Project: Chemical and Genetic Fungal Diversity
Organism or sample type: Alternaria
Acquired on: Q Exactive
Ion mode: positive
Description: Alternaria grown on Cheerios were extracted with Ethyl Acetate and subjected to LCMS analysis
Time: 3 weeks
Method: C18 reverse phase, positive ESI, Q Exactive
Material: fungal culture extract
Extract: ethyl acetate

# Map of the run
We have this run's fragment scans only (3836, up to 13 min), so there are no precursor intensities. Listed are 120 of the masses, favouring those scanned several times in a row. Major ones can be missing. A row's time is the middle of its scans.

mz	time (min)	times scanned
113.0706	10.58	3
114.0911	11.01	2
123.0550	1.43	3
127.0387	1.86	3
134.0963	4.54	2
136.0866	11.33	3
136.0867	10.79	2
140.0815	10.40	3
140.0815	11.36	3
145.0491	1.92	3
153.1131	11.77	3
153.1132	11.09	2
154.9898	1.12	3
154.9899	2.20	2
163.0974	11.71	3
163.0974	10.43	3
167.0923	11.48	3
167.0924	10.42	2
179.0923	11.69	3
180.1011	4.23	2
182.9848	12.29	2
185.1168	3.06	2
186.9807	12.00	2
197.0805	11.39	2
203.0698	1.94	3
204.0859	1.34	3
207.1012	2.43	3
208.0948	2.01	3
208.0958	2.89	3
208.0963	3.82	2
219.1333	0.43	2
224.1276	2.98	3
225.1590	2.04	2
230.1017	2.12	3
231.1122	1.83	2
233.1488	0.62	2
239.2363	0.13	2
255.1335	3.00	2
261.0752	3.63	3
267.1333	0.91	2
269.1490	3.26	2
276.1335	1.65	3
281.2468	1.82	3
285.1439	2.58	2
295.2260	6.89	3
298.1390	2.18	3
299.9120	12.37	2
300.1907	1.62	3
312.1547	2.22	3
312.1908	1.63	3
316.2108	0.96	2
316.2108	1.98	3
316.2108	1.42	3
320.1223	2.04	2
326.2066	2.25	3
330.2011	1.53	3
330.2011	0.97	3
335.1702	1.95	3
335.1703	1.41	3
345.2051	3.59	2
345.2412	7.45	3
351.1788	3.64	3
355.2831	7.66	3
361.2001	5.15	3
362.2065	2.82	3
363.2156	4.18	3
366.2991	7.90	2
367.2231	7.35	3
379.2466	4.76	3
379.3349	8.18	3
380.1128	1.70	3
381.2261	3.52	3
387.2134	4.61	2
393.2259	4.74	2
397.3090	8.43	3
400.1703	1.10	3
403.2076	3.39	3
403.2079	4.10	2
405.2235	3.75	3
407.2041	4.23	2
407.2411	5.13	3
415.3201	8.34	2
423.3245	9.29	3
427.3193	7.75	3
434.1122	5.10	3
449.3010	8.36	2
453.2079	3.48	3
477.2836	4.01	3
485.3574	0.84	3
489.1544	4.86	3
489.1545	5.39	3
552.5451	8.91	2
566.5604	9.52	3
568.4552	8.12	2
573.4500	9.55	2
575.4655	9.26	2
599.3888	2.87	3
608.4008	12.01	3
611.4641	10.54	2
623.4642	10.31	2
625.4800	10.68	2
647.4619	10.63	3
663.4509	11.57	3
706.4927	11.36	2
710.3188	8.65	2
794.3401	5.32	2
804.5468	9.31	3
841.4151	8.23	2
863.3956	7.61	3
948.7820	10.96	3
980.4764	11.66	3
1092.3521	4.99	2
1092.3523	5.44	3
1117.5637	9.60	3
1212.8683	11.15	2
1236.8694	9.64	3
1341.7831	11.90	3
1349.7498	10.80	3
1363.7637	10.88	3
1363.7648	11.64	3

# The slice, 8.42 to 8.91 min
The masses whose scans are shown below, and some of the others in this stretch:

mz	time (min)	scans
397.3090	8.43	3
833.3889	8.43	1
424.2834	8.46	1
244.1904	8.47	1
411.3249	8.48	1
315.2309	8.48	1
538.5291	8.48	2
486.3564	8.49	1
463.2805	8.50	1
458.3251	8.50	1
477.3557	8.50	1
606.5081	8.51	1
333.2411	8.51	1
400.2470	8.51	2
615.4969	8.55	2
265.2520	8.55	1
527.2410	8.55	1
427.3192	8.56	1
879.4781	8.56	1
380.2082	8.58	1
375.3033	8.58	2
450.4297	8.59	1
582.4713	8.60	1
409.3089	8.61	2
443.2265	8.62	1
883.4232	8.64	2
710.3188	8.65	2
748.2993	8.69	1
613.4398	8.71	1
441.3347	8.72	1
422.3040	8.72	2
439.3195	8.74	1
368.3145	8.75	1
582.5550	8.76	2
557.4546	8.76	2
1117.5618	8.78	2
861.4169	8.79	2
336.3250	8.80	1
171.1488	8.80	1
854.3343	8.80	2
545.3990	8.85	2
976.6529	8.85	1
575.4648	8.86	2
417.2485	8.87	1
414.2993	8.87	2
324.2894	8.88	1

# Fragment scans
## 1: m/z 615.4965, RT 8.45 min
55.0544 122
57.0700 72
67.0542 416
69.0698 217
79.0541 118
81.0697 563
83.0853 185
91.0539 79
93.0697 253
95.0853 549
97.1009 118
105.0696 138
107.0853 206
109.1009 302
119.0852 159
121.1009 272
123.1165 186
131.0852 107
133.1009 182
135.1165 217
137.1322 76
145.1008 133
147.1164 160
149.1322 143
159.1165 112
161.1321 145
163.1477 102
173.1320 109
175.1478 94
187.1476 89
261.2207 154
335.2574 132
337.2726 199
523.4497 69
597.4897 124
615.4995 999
Ion formula C39H67O5+; adduct and structure open. Estimated probability 0.99. Likely class: Glycerolipids.
Assigned peaks:
  615.4995 C39H67O5+ precursor
  523.4497 C36H59O2+ (C3H8O3 lost)
  337.2726 C21H37O3+
  335.2574 C21H35O3+
  261.2207 C18H29O+
  187.1476 C14H19+
  175.1478 C13H19+
  173.1320 C13H17+
  163.1477 C12H19+
  161.1321 C12H17+
  159.1165 C12H15+
  149.1322 C11H17+
  147.1164 C11H15+
  145.1008 C11H13+
  137.1322 C10H17+
  135.1165 C10H15+
  133.1009 C10H13+
  131.0852 C10H11+
  123.1165 C9H15+
  121.1009 C9H13+
  119.0852 C9H11+
  109.1009 C8H13+
  107.0853 C8H11+
  105.0696 C8H9+
  97.1009 C7H13+
  95.0853 C7H11+
  93.0697 C7H9+
  91.0539 C7H7+
  83.0853 C6H11+
  81.0697 C6H9+
  79.0541 C6H7+
  69.0698 C5H9+
  67.0542 C5H7+
  57.0700 C4H9+
  55.0544 C4H7+

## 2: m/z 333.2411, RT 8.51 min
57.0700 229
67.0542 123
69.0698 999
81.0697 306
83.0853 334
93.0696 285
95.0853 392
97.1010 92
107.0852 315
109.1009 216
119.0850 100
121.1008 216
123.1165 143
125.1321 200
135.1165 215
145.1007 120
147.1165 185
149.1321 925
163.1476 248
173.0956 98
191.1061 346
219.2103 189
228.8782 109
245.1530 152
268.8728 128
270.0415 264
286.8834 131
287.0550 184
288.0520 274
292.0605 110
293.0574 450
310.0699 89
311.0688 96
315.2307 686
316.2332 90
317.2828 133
Ion formula C21H33O3+; adduct and structure open. Estimated probability 1.00.
Assigned peaks:
  315.2307 C21H31O2+ (H2O lost)
  245.1530 C16H21O2+ (C5H12O lost)
  219.2103 C16H27+
  191.1061 C12H15O2+
  173.0956 C12H13O+
  163.1476 C12H19+
  149.1321 C11H17+
  147.1165 C11H15+
  145.1007 C11H13+
  135.1165 C10H15+
  125.1321 C9H17+
  123.1165 C9H15+
  121.1008 C9H13+
  119.0850 C9H11+
  109.1009 C8H13+
  107.0852 C8H11+
  97.1010 C7H13+
  95.0853 C7H11+
  93.0696 C7H9+
  83.0853 C6H11+
  81.0697 C6H9+
  69.0698 C5H9+
  67.0542 C5H7+
  57.0700 C4H9+

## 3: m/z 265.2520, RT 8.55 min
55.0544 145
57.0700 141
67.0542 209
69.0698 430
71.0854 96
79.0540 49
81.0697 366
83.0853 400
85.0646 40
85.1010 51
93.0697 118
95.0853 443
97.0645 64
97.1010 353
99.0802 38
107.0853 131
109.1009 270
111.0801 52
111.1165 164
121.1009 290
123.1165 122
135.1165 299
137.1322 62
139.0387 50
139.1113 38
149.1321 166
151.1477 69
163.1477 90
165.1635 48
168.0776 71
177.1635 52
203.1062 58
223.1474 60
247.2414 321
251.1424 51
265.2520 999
FA 18:1, C18H34O2, [M+H-H2O]+ (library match). Compound class: fatty acid.
Assigned peaks:
  265.2520 C18H33O+ precursor
  247.2414 C18H31+ (H2O lost)
  177.1635 C13H21+ (C5H12O lost)
  165.1635 C12H21+
  163.1477 C12H19+
  151.1477 C11H19+
  149.1321 C11H17+
  139.1113 C9H15O+
  137.1322 C10H17+
  135.1165 C10H15+
  123.1165 C9H15+
  121.1009 C9H13+
  111.1165 C8H15+
  111.0801 C7H11O+
  109.1009 C8H13+
  107.0853 C8H11+
  99.0802 C6H11O+
  97.1010 C7H13+
  97.0645 C6H9O+
  95.0853 C7H11+
  93.0697 C7H9+
  85.1010 C6H13+
  85.0646 C5H9O+
  83.0853 C6H11+
  81.0697 C6H9+
  79.0540 C6H7+
  71.0854 C5H11+
  69.0698 C5H9+
  67.0542 C5H7+
  57.0700 C4H9+
  55.0544 C4H7+

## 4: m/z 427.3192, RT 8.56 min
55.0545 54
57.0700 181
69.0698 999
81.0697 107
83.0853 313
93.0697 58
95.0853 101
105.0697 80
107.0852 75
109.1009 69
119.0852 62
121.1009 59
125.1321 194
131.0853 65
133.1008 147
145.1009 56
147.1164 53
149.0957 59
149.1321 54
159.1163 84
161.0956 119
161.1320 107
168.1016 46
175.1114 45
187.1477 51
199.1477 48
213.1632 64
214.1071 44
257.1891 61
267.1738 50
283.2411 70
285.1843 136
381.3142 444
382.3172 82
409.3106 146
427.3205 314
Ion formula C28H43O3+; adduct and structure open. Estimated probability 0.99. Likely class: Steroids and steroid derivatives.
Assigned peaks:
  427.3205 C28H43O3+ precursor
  409.3106 C28H41O2+ (H2O lost)
  381.3142 C27H41O+ (CH2O2 lost)
  285.1843 C19H25O2+
  283.2411 C21H31+
  267.1738 C19H23O+
  257.1891 C18H25O+
  213.1632 C16H21+
  199.1477 C15H19+
  187.1477 C14H19+
  175.1114 C12H15O+
  161.1320 C12H17+
  161.0956 C11H13O+
  159.1163 C12H15+
  149.1321 C11H17+
  149.0957 C10H13O+
  147.1164 C11H15+
  145.1009 C11H13+
  133.1008 C10H13+
  131.0853 C10H11+
  125.1321 C9H17+
  121.1009 C9H13+
  119.0852 C9H11+
  109.1009 C8H13+
  107.0852 C8H11+
  105.0697 C8H9+
  95.0853 C7H11+
  93.0697 C7H9+
  83.0853 C6H11+
  81.0697 C6H9+
  69.0698 C5H9+
  57.0700 C4H9+
  55.0545 C4H7+

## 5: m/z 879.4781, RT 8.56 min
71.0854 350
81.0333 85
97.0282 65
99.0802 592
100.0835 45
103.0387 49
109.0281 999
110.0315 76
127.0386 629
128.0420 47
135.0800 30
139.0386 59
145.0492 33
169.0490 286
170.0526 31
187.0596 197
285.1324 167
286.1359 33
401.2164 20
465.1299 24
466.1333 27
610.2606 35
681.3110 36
Likely formula C42H68O18 ([M+NH4]+, ion C42H72NO18+). The selected precursor is its M+1 isotope peak. Estimated probability 0.71.

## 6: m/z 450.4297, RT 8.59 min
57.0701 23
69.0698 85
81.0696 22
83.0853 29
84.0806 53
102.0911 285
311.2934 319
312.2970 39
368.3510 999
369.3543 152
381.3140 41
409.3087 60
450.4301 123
Ion formula C29H56NO2+; adduct and structure open. Estimated probability 0.97.
Assigned peaks:
  450.4301 C29H56NO2+ precursor
  368.3510 C23H46NO2+ (C6H10 lost)
  311.2934 C20H39O2+
  102.0911 C5H12NO+
  84.0806 C5H10N+
  69.0698 C5H9+

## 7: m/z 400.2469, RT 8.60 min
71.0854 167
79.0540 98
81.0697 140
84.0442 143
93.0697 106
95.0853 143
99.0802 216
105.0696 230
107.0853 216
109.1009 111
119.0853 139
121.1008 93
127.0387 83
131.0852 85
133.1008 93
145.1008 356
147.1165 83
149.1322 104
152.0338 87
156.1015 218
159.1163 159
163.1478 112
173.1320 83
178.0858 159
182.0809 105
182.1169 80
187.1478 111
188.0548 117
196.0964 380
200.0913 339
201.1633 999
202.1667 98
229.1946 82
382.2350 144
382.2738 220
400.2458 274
Likely formula C24H33NO4 ([M+H]+, ion C24H34NO4+). Estimated probability 0.98.
Assigned peaks:
  400.2458 C24H34NO4+ precursor
  229.1946 C17H25+
  201.1633 C15H21+
  200.0913 C9H14NO4+
  196.0964 C10H14NO3+
  187.1478 C14H19+
  182.1169 C10H16NO2+
  182.0809 C9H12NO3+
  178.0858 C10H12NO2+
  173.1320 C13H17+
  163.1478 C12H19+
  159.1163 C12H15+
  156.1015 C8H14NO2+
  152.0338 C7H6NO3+
  149.1322 C11H17+
  147.1165 C11H15+
  145.1008 C11H13+
  133.1008 C10H13+
  131.0852 C10H11+
  127.0387 C6H7O3+
  121.1008 C9H13+
  119.0853 C9H11+
  109.1009 C8H13+
  107.0853 C8H11+
  105.0696 C8H9+
  99.0802 C6H11O+
  95.0853 C7H11+
  93.0697 C7H9+
  84.0442 C4H6NO+
  81.0697 C6H9+
  79.0540 C6H7+
  71.0854 C5H11+
Structure candidates for C24H33NO4 [M+H]+, most likely first:
  17% CC=CC=CC1C=CC2CC(C)CCC2C1(C)C(=O)C1C(=O)NC(C(C)O)C1=O
  7% CC=CC=CC1C=CC2CC(C)CCC2C1(C)C(=O)C1=C(O)C(CO)N(C)C1=O (in silico)
  76% none of these

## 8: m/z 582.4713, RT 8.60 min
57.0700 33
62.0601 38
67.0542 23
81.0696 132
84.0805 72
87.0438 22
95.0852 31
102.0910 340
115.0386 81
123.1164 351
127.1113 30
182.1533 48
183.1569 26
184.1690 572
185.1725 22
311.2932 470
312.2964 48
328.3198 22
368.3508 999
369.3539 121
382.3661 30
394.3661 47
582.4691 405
Ion formula C34H64NO6+; adduct and structure open. Estimated probability 0.93.
Assigned peaks:
  582.4691 C34H64NO6+ precursor
  394.3661 C25H48NO2+
  368.3508 C23H46NO2+
  311.2932 C20H39O2+
  184.1690 C11H22NO+
  182.1533 C11H20NO+
  123.1164 C9H15+
  115.0386 C5H7O3+
  102.0910 C5H12NO+
  84.0805 C5H10N+
  81.0696 C6H9+

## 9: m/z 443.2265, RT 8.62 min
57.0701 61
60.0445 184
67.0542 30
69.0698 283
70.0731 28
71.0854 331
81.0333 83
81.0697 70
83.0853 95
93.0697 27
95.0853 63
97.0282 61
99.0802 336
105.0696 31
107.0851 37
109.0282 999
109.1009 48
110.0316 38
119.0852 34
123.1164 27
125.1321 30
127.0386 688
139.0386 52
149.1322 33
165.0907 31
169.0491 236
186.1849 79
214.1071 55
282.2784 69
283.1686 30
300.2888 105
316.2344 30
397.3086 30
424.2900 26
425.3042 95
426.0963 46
Ion formula C22H35O9+; adduct and structure open. Estimated probability 0.93.
Assigned peaks:
  169.0491 C8H9O4+
  139.0386 C7H7O3+
  127.0386 C6H7O3+
  109.1009 C8H13+
  109.0282 C6H5O2+
  99.0802 C6H11O+
  97.0282 C5H5O2+
  95.0853 C7H11+
  83.0853 C6H11+
  81.0697 C6H9+
  81.0333 C5H5O+
  71.0854 C5H11+
  69.0698 C5H9+
  57.0701 C4H9+

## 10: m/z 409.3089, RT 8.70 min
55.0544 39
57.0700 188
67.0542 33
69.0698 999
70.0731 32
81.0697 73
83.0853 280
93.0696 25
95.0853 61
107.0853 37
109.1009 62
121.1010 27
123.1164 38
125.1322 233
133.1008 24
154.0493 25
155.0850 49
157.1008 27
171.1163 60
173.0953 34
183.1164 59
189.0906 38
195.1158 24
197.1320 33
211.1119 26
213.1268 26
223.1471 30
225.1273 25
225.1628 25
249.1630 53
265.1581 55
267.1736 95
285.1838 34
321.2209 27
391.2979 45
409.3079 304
Ion formula C28H41O2+; adduct and structure open. Estimated probability 0.97.
Assigned peaks:
  409.3079 C28H41O2+ precursor
  391.2979 C28H39O+ (H2O lost)
  267.1736 C19H23O+
  265.1581 C19H21O+
  249.1630 C19H21+
  183.1164 C14H15+
  171.1163 C13H15+
  155.0850 C12H11+
  125.1322 C9H17+
  109.1009 C8H13+
  95.0853 C7H11+
  83.0853 C6H11+
  81.0697 C6H9+
  69.0698 C5H9+
  57.0700 C4H9+

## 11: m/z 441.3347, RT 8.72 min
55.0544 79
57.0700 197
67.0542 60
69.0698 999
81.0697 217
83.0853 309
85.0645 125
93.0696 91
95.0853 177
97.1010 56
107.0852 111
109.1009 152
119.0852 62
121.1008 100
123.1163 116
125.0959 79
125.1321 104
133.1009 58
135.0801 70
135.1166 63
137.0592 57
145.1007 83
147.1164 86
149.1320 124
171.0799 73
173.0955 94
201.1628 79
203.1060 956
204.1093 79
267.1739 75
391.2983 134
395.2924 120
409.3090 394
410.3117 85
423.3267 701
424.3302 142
Ion formula C29H45O3+; adduct and structure open. Estimated probability 1.00.
Assigned peaks:
  409.3090 C28H41O2+ (CH4O lost)
  395.2924 C27H39O2+ (C2H6O lost)
  391.2983 C28H39O+
  267.1739 C19H23O+
  203.1060 C13H15O2+
  201.1628 C15H21+
  173.0955 C12H13O+
  171.0799 C12H11O+
  149.1320 C11H17+
  147.1164 C11H15+
  145.1007 C11H13+
  137.0592 C8H9O2+
  135.1166 C10H15+
  135.0801 C9H11O+
  133.1009 C10H13+
  125.1321 C9H17+
  125.0959 C8H13O+
  123.1163 C9H15+
  121.1008 C9H13+
  119.0852 C9H11+
  109.1009 C8H13+
  107.0852 C8H11+
  97.1010 C7H13+
  95.0853 C7H11+
  93.0696 C7H9+
  85.0645 C5H9O+
  83.0853 C6H11+
  81.0697 C6H9+
  69.0698 C5H9+
  67.0542 C5H7+
  57.0700 C4H9+
  55.0544 C4H7+

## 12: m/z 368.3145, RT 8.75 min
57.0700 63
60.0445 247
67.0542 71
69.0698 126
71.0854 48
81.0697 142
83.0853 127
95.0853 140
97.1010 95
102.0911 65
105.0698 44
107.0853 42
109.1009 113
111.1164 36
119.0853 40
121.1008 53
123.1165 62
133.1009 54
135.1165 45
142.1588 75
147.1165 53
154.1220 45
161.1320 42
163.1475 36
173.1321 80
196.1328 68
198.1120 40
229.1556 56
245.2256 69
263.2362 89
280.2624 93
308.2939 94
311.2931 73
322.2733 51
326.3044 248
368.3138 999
Likely formula C22H41NO3 ([M+H]+, ion C22H42NO3+). Estimated probability 0.72.
Assigned peaks:
  368.3138 C22H42NO3+ precursor
  326.3044 C20H40NO2+ (C2H2O lost)
  322.2733 C20H36NO2+ (C2H6O lost)
  311.2931 C20H39O2+ (C2H3NO lost)
  308.2939 C20H38NO+ (C2H4O2 lost)
  280.2624 C18H34NO+ (C4H8O2 lost)
  263.2362 C18H31O+
  198.1120 C10H16NO3+
  196.1328 C11H18NO2+
  173.1321 C13H17+
  163.1475 C12H19+
  161.1320 C12H17+
  154.1220 C9H16NO+
  147.1165 C11H15+
  142.1588 C9H20N+
  135.1165 C10H15+
  133.1009 C10H13+
  123.1165 C9H15+
  121.1008 C9H13+
  119.0853 C9H11+
  111.1164 C8H15+
  109.1009 C8H13+
  107.0853 C8H11+
  105.0698 C8H9+
  102.0911 C5H12NO+
  97.1010 C7H13+
  95.0853 C7H11+
  83.0853 C6H11+
  81.0697 C6H9+
  71.0854 C5H11+
  69.0698 C5H9+
  67.0542 C5H7+
  60.0445 C2H6NO+
  57.0700 C4H9+

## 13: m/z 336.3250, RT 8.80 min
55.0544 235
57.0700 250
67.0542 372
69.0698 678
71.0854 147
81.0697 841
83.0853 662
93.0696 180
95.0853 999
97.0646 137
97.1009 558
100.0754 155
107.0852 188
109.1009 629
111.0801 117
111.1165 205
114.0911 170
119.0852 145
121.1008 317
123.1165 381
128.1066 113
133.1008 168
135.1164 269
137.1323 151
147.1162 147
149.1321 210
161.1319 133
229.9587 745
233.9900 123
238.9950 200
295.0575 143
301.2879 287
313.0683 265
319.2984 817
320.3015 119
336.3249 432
Likely formula C22H41NO ([M+H]+, ion C22H42NO+). Estimated probability 0.92.
Assigned peaks:
  336.3249 C22H42NO+ precursor
  319.2984 C22H39O+ (NH3 lost)
  301.2879 C22H37+ (H2O + NH3 lost)
  161.1319 C12H17+
  149.1321 C11H17+
  147.1162 C11H15+
  137.1323 C10H17+
  135.1164 C10H15+
  133.1008 C10H13+
  128.1066 C7H14NO+
  123.1165 C9H15+
  121.1008 C9H13+
  119.0852 C9H11+
  114.0911 C6H12NO+
  111.1165 C8H15+
  111.0801 C7H11O+
  109.1009 C8H13+
  107.0852 C8H11+
  100.0754 C5H10NO+
  97.1009 C7H13+
  97.0646 C6H9O+
  95.0853 C7H11+
  93.0696 C7H9+
  83.0853 C6H11+
  81.0697 C6H9+
  71.0854 C5H11+
  69.0698 C5H9+
  67.0542 C5H7+
  57.0700 C4H9+
  55.0544 C4H7+

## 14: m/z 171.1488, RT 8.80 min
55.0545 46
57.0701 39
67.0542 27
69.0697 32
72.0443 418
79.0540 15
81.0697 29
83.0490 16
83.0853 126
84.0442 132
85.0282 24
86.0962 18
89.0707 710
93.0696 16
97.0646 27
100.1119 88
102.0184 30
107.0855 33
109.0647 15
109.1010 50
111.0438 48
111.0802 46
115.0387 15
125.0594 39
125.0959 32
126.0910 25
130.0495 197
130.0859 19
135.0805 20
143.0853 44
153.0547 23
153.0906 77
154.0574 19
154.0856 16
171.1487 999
Likely formula C9H18N2O ([M+H]+, ion C9H19N2O+). Estimated probability 0.94.
Assigned peaks:
  171.1487 C9H19N2O+ precursor
  125.0959 C8H13O+ (CH6N2 lost)
  111.0802 C7H11O+ (C2H8N2 lost)
  109.1010 C8H13+ (CH6N2O lost)
  107.0855 C8H11+
  100.1119 C6H14N+ (C3H5NO lost)
  89.0707 C3H9N2O+ (C6H10 lost)
  84.0442 C4H6NO+ (C5H13N lost)
  83.0853 C6H11+ (C3H8N2O lost)
  81.0697 C6H9+ (C3H10N2O lost)
  72.0443 C3H6NO+ (C6H13N lost)
  69.0697 C5H9+
  57.0701 C4H9+
  55.0545 C4H7+
Structure candidates for C9H18N2O [M+H]+, most likely first:
  14% 3-Cyclohexyl-1,1-dimethylurea, CN(C)C(=O)NC1CCCCC1
  86% none of these

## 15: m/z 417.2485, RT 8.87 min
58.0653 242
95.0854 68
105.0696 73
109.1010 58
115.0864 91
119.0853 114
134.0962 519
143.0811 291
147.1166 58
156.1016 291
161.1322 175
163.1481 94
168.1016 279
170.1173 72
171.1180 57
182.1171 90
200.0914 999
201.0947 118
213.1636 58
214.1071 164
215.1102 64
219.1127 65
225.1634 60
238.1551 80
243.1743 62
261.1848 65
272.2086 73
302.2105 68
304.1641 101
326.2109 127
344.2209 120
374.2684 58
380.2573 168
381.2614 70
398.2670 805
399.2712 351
Likely formula C22H32N4O4 ([M+H]+, ion C22H33N4O4+). Estimated probability 0.94. Likely class: Carboxylic acids and derivatives.
Assigned peaks:
  344.2209 C21H30NO3+ (CH3N3O lost)
  326.2109 C21H28NO2+ (CH5N3O2 lost)
  304.1641 C16H22N3O3+
  302.2105 C19H28NO2+
  261.1848 C17H25O2+
  243.1743 C17H23O+
  238.1551 C12H20N3O2+
  225.1634 C17H21+
  219.1127 C12H15N2O2+
  214.1071 C10H16NO4+
  213.1636 C16H21+
  200.0914 C9H14NO4+
  182.1171 C10H16NO2+
  170.1173 C9H16NO2+
  168.1016 C9H14NO2+
  163.1481 C12H19+
  161.1322 C12H17+
  156.1016 C8H14NO2+
  147.1166 C11H15+
  143.0811 C6H11N2O2+
  134.0962 C9H12N+
  119.0853 C9H11+
  115.0864 C5H11N2O+
  109.1010 C8H13+
  105.0696 C8H9+
  95.0854 C7H11+
  58.0653 C3H8N+
Structure candidates for C22H32N4O4 [M+H]+, most likely first:
  11% CC(C)CC1N=C(O)C(C)N(C)C(=O)CN=C(O)C(Cc2ccccc2)N(C)C1=O
  89% none of these

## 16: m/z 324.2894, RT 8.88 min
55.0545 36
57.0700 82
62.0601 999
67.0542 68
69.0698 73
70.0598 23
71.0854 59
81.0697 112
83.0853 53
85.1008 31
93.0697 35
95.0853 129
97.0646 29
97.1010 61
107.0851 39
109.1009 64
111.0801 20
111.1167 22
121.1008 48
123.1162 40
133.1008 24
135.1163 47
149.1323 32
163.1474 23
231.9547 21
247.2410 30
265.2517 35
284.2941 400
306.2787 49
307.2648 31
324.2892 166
N-acylethanolamine; NAE 18:2; C20H37NO2; [M+H]+.
Assigned peaks:
  324.2892 C20H38NO2+ precursor
  306.2787 C20H36NO+ (H2O lost)
  135.1163 C10H15+
  121.1008 C9H13+
  109.1009 C8H13+
  97.1010 C7H13+
  95.0853 C7H11+
  83.0853 C6H11+
  81.0697 C6H9+
  71.0854 C5H11+
  69.0698 C5H9+
  67.0542 C5H7+
  62.0601 C2H8NO+
  57.0700 C4H9+

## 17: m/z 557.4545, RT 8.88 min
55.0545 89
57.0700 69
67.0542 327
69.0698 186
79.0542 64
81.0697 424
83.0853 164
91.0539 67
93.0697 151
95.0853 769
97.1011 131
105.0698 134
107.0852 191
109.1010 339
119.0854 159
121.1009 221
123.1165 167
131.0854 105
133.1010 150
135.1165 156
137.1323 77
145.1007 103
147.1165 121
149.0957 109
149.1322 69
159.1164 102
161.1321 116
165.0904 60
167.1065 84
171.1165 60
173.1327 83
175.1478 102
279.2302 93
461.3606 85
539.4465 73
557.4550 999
Ion formula C36H61O4+; adduct and structure open. Estimated probability 1.00. Likely class: Fatty Acyls.
Assigned peaks:
  557.4550 C36H61O4+ precursor
  539.4465 C36H59O3+ (H2O lost)
  461.3606 C29H49O4+ (C7H12 lost)
  279.2302 C18H31O2+
  175.1478 C13H19+
  173.1327 C13H17+
  171.1165 C13H15+
  167.1065 C10H15O2+
  165.0904 C10H13O2+
  161.1321 C12H17+
  159.1164 C12H15+
  149.1322 C11H17+
  149.0957 C10H13O+
  147.1165 C11H15+
  145.1007 C11H13+
  137.1323 C10H17+
  135.1165 C10H15+
  133.1010 C10H13+
  131.0854 C10H11+
  123.1165 C9H15+
  121.1009 C9H13+
  119.0854 C9H11+
  109.1010 C8H13+
  107.0852 C8H11+
  105.0698 C8H9+
  97.1011 C7H13+
  95.0853 C7H11+
  93.0697 C7H9+
  91.0539 C7H7+
  83.0853 C6H11+
  81.0697 C6H9+
  79.0542 C6H7+
  69.0698 C5H9+
  67.0542 C5H7+
  57.0700 C4H9+
  55.0545 C4H7+

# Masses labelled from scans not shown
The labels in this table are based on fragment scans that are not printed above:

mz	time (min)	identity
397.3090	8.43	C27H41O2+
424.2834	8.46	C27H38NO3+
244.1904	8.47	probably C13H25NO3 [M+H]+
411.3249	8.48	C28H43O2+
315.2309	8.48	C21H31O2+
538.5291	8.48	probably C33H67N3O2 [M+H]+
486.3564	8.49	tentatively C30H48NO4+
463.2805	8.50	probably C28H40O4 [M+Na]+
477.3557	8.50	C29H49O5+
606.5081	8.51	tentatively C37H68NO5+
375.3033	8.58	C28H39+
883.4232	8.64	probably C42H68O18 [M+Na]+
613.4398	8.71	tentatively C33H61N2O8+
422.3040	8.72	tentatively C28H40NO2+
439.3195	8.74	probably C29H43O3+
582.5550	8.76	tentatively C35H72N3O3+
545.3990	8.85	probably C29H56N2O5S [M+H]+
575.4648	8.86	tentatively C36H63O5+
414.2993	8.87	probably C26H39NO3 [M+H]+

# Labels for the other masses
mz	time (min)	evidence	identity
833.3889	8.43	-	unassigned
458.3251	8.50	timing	probably [M+NH4]+ of the molecule that gives 463.2805 (C28H40O4)
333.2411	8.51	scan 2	C21H33O3+
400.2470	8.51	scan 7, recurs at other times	probably C24H33NO4 [M+H]+ (perhaps background, or a peak's tail)
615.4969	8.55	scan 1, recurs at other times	C39H67O5+ (perhaps background, or a peak's tail)
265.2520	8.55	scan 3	putatively FA 18:1, C18H34O2 [M+H-H2O]+
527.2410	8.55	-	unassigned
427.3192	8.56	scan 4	C28H43O3+
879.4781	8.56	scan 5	perhaps an isotope peak of C42H72NO18+
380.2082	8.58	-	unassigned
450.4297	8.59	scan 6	C29H56NO2+
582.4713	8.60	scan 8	C34H64NO6+
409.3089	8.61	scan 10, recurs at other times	C28H41O2+ (perhaps background, or a peak's tail)
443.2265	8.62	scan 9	C22H35O9+
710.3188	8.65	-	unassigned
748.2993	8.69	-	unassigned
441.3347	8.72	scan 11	C29H45O3+
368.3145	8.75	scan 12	probably C22H41NO3 [M+H]+
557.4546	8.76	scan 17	C36H61O4+
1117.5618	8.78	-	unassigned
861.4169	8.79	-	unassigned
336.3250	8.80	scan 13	probably C22H41NO [M+H]+
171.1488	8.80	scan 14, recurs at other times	probably C9H18N2O [M+H]+ (perhaps background, or a peak's tail)
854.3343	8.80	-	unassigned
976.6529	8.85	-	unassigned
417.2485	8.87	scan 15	probably C22H32N4O4 [M+H]+
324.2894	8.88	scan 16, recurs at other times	NAE 18:2, C20H37NO2 [M+H]+ (perhaps background, or a peak's tail)

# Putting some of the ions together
- At 8.50 min, 2 masses probably come from one molecule, C28H40O4: 463.2805 [M+Na]+ and 458.3251 [M+NH4]+.